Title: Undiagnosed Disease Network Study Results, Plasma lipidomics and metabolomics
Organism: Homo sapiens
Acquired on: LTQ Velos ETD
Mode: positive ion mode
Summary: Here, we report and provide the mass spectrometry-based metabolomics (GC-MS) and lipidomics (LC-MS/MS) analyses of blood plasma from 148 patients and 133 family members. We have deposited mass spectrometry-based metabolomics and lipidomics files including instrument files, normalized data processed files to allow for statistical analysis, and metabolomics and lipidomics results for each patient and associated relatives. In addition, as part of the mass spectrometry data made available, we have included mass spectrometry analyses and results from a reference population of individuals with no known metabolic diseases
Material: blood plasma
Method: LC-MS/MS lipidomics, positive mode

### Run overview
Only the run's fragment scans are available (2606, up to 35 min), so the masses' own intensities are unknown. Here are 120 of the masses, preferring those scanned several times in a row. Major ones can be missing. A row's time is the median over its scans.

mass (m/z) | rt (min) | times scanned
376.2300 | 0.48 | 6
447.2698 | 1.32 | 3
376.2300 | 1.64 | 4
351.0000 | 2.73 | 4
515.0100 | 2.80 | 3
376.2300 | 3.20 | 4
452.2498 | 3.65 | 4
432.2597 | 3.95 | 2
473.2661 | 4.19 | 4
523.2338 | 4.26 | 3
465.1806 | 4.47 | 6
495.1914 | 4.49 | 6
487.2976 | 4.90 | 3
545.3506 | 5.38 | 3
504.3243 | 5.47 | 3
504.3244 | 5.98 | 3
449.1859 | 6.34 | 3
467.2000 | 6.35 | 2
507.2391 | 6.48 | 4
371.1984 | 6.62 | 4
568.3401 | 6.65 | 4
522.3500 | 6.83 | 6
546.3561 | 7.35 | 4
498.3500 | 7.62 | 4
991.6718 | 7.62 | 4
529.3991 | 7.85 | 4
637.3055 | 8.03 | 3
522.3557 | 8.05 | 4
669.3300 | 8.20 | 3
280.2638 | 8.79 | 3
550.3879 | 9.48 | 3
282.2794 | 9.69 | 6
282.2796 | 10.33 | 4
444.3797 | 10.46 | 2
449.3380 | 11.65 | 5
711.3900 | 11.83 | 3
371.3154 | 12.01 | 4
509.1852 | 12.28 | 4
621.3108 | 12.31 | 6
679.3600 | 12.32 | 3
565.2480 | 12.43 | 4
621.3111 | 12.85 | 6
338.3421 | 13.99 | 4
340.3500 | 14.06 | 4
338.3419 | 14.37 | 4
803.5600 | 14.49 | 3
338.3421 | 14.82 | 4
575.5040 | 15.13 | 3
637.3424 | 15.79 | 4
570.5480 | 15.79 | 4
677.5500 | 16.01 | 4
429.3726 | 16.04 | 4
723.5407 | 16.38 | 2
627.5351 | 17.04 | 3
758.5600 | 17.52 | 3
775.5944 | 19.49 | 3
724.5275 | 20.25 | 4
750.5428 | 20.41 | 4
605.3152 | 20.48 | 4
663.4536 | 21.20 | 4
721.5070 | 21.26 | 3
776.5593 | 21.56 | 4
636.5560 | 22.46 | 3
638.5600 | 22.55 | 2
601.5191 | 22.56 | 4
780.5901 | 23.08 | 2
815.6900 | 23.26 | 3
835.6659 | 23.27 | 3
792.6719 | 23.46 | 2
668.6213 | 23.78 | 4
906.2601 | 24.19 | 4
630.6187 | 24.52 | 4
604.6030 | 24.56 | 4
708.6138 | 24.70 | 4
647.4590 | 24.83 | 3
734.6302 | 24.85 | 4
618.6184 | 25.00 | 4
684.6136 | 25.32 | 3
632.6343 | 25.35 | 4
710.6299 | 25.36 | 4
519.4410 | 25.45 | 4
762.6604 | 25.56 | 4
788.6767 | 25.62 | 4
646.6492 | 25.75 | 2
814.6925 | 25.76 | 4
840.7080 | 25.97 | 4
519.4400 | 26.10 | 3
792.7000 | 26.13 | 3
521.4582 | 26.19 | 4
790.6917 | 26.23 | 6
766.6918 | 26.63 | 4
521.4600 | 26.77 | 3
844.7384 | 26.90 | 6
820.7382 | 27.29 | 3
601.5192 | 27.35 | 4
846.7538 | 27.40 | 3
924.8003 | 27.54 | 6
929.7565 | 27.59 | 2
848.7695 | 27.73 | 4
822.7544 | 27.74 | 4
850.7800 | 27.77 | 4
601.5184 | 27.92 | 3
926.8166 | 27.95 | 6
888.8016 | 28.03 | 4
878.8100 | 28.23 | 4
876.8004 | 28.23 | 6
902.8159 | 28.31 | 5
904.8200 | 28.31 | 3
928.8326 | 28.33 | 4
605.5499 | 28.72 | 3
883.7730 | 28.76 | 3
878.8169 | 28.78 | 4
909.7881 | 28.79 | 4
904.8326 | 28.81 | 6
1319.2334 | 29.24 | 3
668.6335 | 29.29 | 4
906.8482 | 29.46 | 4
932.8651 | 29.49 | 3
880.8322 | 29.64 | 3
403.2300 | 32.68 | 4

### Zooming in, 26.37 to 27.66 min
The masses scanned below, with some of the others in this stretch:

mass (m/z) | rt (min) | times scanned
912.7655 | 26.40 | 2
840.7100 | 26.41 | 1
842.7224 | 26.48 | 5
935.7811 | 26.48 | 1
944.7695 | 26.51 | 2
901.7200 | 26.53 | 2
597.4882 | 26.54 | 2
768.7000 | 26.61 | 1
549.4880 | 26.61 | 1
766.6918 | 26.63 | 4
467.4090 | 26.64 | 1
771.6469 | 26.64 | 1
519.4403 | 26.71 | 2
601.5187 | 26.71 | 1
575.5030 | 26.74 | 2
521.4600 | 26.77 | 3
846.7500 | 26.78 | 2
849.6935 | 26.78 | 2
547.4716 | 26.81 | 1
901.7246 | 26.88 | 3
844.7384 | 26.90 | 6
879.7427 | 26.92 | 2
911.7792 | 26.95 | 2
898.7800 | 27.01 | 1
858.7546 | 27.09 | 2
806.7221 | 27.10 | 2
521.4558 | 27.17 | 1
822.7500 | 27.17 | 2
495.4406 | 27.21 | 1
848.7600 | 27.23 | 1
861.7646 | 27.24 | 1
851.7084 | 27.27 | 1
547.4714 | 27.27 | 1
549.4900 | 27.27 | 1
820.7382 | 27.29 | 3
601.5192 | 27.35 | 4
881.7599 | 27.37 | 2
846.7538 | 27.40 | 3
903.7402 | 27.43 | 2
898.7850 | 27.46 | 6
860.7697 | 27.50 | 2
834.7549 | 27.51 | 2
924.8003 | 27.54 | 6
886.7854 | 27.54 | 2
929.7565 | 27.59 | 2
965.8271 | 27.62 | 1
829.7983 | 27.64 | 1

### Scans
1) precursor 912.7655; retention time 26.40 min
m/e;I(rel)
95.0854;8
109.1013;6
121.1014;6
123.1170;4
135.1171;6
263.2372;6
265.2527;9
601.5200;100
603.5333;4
Tentative composition C57H102NO7+.
Assigned peaks:
95.0854 C7H11+
109.1013 C8H13+
121.1014 C9H13+
135.1171 C10H15+
263.2372 C18H31O+
265.2527 C18H33O+
601.5200 C39H69O4+
603.5333 C39H71O4+

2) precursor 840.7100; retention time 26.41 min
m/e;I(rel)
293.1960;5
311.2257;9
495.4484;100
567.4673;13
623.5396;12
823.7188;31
Tentative composition C53H94NO6+.

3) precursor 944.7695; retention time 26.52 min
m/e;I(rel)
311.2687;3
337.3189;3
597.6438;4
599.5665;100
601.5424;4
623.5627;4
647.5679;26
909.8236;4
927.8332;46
Tentative composition C61H102NO6+.
Assigned peaks:
599.5665 C40H73NO2+•
601.5424 C36H73O6+
623.5627 C39H75O5+

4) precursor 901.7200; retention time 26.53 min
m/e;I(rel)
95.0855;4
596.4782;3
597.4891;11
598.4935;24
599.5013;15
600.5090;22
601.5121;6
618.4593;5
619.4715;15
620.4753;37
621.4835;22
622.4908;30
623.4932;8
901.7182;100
Tentative composition C57H98NaO6+.
Assigned peaks:
95.0855 C7H11+
597.4891 C39H65O4+
620.4753 C39H65NaO4+•
621.4835 C39H66NaO4+
622.4908 C39H67NaO4+•
901.7182 precursor

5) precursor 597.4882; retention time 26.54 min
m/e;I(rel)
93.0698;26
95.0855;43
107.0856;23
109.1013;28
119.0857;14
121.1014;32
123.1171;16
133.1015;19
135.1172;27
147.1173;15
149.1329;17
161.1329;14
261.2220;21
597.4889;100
Likely formula C39H66O5 ([M+H-H2O]+, ion C39H65O4+). Likely class: Glycerolipids.
Assigned peaks:
93.0698 C7H9+
95.0855 C7H11+
107.0856 C8H11+
109.1013 C8H13+
119.0857 C9H11+
121.1014 C9H13+
123.1171 C9H15+
133.1015 C10H13+
135.1172 C10H15+
147.1173 C11H15+
149.1329 C11H17+
161.1329 C12H17+
261.2220 C18H29O+
597.4889 precursor

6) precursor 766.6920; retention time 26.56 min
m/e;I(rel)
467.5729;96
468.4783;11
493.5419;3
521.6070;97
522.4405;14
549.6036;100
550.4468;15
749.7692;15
Tentative composition C47H92NO6+.

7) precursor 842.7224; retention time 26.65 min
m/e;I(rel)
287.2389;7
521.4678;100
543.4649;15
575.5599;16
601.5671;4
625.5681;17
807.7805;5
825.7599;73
Tentative composition C53H96NO6+.

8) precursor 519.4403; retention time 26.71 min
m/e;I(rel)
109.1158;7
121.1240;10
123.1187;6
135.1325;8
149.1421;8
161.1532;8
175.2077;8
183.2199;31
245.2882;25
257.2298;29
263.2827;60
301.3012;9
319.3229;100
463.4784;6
Composition C33H59O4+; not identified further. This scan alone may not settle the call.

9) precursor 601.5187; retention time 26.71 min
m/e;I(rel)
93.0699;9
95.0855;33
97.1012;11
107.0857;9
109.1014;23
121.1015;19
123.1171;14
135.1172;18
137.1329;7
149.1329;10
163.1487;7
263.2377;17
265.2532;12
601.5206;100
Tentative composition C39H69O4+.
Assigned peaks:
93.0699 C7H9+
95.0855 C7H11+
97.1012 C7H13+
107.0857 C8H11+
109.1014 C8H13+
121.1015 C9H13+
123.1171 C9H15+
135.1172 C10H15+
137.1329 C10H17+
149.1329 C11H17+
163.1487 C12H19+
263.2377 C18H31O+
265.2532 C18H33O+
601.5206 precursor

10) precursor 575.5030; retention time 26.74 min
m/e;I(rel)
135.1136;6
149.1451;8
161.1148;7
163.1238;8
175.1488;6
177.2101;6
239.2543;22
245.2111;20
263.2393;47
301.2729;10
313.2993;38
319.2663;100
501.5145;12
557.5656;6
Composition C37H67O4+; not identified further. This scan alone may not settle the call.

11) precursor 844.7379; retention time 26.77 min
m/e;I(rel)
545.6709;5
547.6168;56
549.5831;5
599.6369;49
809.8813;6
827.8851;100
Tentative composition C53H98NO6+.
Assigned peaks:
547.6168 C39H79+

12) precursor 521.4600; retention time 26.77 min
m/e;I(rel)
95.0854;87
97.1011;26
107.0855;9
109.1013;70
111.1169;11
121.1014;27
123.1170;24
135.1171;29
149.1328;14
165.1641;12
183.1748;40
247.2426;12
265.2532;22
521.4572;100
Low-mass fragments fit 165.1641 C12H21+, 149.1328 C11H17+, 135.1171 C10H15+, 123.1170 C9H15+, 121.1014 C9H13+, 111.1169 C8H15+, 109.1013 C8H13+, 107.0855 C8H11+, 97.1011 C7H13+, 95.0854 C7H11+. No confident formula. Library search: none.

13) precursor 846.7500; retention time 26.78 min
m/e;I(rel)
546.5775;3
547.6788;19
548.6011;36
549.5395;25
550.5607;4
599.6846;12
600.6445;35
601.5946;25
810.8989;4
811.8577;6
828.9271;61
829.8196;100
Tentative composition C53H98NO6+. What was isolated is the M+2 isotope of that ion.

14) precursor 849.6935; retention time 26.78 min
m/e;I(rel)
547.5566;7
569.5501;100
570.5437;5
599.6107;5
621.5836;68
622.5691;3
Tentative composition C53H94NaO6+.
Assigned peaks:
569.5501 C36H73O4+
621.5836 C40H77O4+

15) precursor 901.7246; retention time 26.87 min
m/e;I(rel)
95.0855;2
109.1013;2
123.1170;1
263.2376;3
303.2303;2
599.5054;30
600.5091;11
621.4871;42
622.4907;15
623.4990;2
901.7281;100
Tentative composition C57H98NaO6+.
Assigned peaks:
95.0855 C7H11+
263.2376 C18H31O+
303.2303 C18H32NaO2+
599.5054 C39H67O4+
623.4990 C39H68NaO4+
901.7281 precursor

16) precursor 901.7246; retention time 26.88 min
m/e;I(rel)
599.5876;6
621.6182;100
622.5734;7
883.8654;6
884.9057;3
Tentative composition C57H98NaO6+.
Assigned peaks:
621.6182 C41H81O3+

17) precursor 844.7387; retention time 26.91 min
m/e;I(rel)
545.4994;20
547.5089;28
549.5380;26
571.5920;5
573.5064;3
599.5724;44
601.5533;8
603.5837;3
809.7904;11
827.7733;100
Tentative composition C53H98NO6+.

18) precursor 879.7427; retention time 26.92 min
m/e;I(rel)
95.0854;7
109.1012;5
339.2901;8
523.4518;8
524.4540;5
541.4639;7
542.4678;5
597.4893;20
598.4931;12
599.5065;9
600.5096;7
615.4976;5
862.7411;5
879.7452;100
Tentative composition C57H99O6+.
Assigned peaks:
95.0854 C7H11+
109.1012 C8H13+
339.2901 C21H39O3+
523.4518 C36H59O2+
541.4639 C36H61O3+
542.4678 C36H62O3+•
597.4893 C39H65O4+
599.5065 C39H67O4+
600.5096 C39H68O4+•
615.4976 C39H67O5+
862.7411 C57H98O5+•
879.7452 precursor

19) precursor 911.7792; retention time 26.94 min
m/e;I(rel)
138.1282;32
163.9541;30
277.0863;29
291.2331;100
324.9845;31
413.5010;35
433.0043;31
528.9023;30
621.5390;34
Tentative composition C57H103N2O6+. This ion alone may not settle the call.
Assigned peaks:
138.1282 C9H16N+
277.0863 C18H13O3+
291.2331 C19H31O2+
621.5390 C41H69N2O2+

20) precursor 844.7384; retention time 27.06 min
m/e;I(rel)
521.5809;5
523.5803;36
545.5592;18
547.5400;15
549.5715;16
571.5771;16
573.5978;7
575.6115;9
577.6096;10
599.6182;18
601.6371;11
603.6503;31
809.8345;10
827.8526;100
Tentative composition C53H98NO6+.

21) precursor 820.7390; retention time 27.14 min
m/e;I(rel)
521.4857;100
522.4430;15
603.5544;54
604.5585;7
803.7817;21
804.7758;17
Composition C51H98NO6+; not identified further. This scan alone may not settle the call. Much of the strong signal is not assigned to this ion.

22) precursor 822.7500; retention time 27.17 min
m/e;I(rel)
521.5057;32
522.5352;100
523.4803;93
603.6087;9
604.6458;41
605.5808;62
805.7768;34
Tentative composition C51H100NO6+. This scan alone may not settle the call.

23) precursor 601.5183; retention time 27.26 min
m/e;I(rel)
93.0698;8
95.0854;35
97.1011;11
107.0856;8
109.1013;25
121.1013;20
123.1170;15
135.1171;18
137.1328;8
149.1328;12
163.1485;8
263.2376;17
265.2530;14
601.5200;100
Tentative composition C39H69O4+.
Assigned peaks:
93.0698 C7H9+
95.0854 C7H11+
97.1011 C7H13+
107.0856 C8H11+
109.1013 C8H13+
121.1013 C9H13+
123.1170 C9H15+
135.1171 C10H15+
137.1328 C10H17+
149.1328 C11H17+
163.1485 C12H19+
263.2376 C18H31O+
265.2530 C18H33O+
601.5200 precursor

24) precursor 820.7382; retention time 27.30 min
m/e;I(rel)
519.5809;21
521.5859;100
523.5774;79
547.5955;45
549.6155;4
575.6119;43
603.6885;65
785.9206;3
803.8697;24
Composition C51H98NO6+; not identified further. This scan alone may not settle the call.

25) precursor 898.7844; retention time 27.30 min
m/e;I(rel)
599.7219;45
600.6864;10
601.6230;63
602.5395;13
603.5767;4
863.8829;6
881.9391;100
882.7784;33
Tentative composition C57H104NO6+. Much of the strong signal is not assigned to this ion.

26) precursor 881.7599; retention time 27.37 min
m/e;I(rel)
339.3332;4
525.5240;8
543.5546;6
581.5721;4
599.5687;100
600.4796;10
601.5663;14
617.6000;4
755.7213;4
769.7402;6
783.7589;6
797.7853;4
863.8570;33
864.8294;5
Tentative composition C57H101O6+. Much of the strong signal is not assigned to this ion.

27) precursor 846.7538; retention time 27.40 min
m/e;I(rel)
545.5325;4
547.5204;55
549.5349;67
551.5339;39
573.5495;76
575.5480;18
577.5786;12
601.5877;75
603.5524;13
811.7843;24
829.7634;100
Tentative composition C53H100NO6+.

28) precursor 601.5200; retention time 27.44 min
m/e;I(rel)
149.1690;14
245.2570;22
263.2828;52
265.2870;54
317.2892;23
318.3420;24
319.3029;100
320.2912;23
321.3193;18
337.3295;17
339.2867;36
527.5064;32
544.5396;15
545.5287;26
Tentative composition C39H69O4+.

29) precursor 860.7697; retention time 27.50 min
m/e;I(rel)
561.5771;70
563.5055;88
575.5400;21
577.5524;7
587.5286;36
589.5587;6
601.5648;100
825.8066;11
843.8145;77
Tentative composition C54H102NO6+. This scan alone may not settle the call.
Assigned peaks:
563.5055 C36H67O4+
575.5400 C38H71O3+
587.5286 C38H69NO3+•
589.5587 C39H73O3+

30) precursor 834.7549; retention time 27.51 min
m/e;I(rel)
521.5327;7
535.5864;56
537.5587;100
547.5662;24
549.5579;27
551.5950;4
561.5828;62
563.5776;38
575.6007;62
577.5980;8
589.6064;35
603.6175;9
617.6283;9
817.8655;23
Tentative composition C52H100NO6+.
Assigned peaks:
537.5587 C36H73O2+
563.5776 C38H75O2+

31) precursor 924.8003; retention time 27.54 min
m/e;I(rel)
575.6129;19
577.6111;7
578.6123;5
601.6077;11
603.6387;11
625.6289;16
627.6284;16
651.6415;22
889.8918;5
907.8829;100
Tentative composition C59H106NO6+. Much of the strong signal is not assigned to this ion.

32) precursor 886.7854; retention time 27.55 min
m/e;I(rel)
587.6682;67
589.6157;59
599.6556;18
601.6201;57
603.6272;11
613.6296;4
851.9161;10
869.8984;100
Tentative composition C56H104NO6+. This scan alone may not settle the call.

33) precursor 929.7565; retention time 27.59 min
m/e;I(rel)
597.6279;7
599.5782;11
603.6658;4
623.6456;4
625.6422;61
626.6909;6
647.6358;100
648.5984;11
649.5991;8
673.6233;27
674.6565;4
Likely formula C59H102O6 ([M+Na]+, ion C59H102NaO6+). Likely class: Glycerolipids. This scan alone may not settle the call.
Assigned peaks:
599.5782 C41H75O2+
647.6358 C43H83O3+
673.6233 C46H82NaO+

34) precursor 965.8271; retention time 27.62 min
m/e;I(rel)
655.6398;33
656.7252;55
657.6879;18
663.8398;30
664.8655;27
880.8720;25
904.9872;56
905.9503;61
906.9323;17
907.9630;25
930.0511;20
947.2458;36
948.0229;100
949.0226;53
Tentative composition C61H109N2O6+. This ion alone may not settle the call.

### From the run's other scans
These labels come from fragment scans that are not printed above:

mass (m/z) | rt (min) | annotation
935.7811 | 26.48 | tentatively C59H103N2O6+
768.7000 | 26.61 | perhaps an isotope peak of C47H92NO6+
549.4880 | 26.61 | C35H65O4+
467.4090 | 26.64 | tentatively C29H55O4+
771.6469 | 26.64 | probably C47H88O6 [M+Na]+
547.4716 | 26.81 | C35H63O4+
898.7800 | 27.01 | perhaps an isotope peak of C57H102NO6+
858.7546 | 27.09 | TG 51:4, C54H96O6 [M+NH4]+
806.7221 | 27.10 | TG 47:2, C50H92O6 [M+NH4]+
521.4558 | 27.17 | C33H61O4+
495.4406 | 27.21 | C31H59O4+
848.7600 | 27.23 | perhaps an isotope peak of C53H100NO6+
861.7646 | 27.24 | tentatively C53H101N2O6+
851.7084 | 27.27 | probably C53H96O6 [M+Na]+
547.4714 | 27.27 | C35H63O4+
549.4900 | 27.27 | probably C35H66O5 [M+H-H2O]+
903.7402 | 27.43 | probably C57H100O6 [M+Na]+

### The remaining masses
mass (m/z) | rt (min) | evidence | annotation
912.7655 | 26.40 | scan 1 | tentatively C57H102NO7+
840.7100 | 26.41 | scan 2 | tentatively C53H94NO6+
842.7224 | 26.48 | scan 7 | tentatively C53H96NO6+
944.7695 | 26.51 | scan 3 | tentatively C61H102NO6+
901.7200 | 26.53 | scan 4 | tentatively C57H98NaO6+
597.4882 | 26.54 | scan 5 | probably C39H66O5 [M+H-H2O]+
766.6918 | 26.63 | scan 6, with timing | probably [M+NH4]+ of the molecule that gives 771.6469 (C47H88O6)
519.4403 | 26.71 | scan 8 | probably C33H59O4+
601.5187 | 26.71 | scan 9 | tentatively C39H69O4+
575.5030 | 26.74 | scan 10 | probably C37H67O4+
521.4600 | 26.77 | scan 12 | no label
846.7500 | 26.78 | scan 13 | perhaps an isotope peak of C53H98NO6+
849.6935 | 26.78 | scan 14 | tentatively C53H94NaO6+
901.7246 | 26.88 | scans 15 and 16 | tentatively C57H98NaO6+
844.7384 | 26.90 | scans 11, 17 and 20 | tentatively C53H98NO6+
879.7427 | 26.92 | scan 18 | tentatively C57H99O6+
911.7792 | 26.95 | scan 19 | tentatively C57H103N2O6+
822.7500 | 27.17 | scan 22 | tentatively C51H100NO6+
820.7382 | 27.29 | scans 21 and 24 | probably C51H98NO6+ (the spectrum may be mixed)
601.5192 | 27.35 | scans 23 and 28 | tentatively C39H69O4+
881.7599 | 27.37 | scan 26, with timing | probably [M+H]+ of the molecule that gives 903.7402 (C57H100O6)
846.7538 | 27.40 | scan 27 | tentatively C53H100NO6+
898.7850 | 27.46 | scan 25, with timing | probably [M+NH4]+ of the molecule that gives 903.7402 (C57H100O6)
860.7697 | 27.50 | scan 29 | tentatively C54H102NO6+
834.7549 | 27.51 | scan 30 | tentatively C52H100NO6+
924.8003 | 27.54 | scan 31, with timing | probably [M+NH4]+ of the molecule that gives 929.7565 (C59H102O6)
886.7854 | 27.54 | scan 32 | tentatively C56H104NO6+
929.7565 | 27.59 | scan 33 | probably C59H102O6 [M+Na]+
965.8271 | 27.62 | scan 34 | tentatively C61H109N2O6+
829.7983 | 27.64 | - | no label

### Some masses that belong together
- At 26.64 min, 2 masses probably come from one molecule, C47H88O6: 771.6469 [M+Na]+ and 766.6918 [M+NH4]+.
- At 27.43 min, 3 masses probably come from one molecule, C57H100O6: 903.7402 [M+Na]+, 881.7599 [M+H]+ and 898.7850 [M+NH4]+.
- At 27.59 min, 2 masses probably come from one molecule, C59H102O6: 929.7565 [M+Na]+ and 924.8003 [M+NH4]+.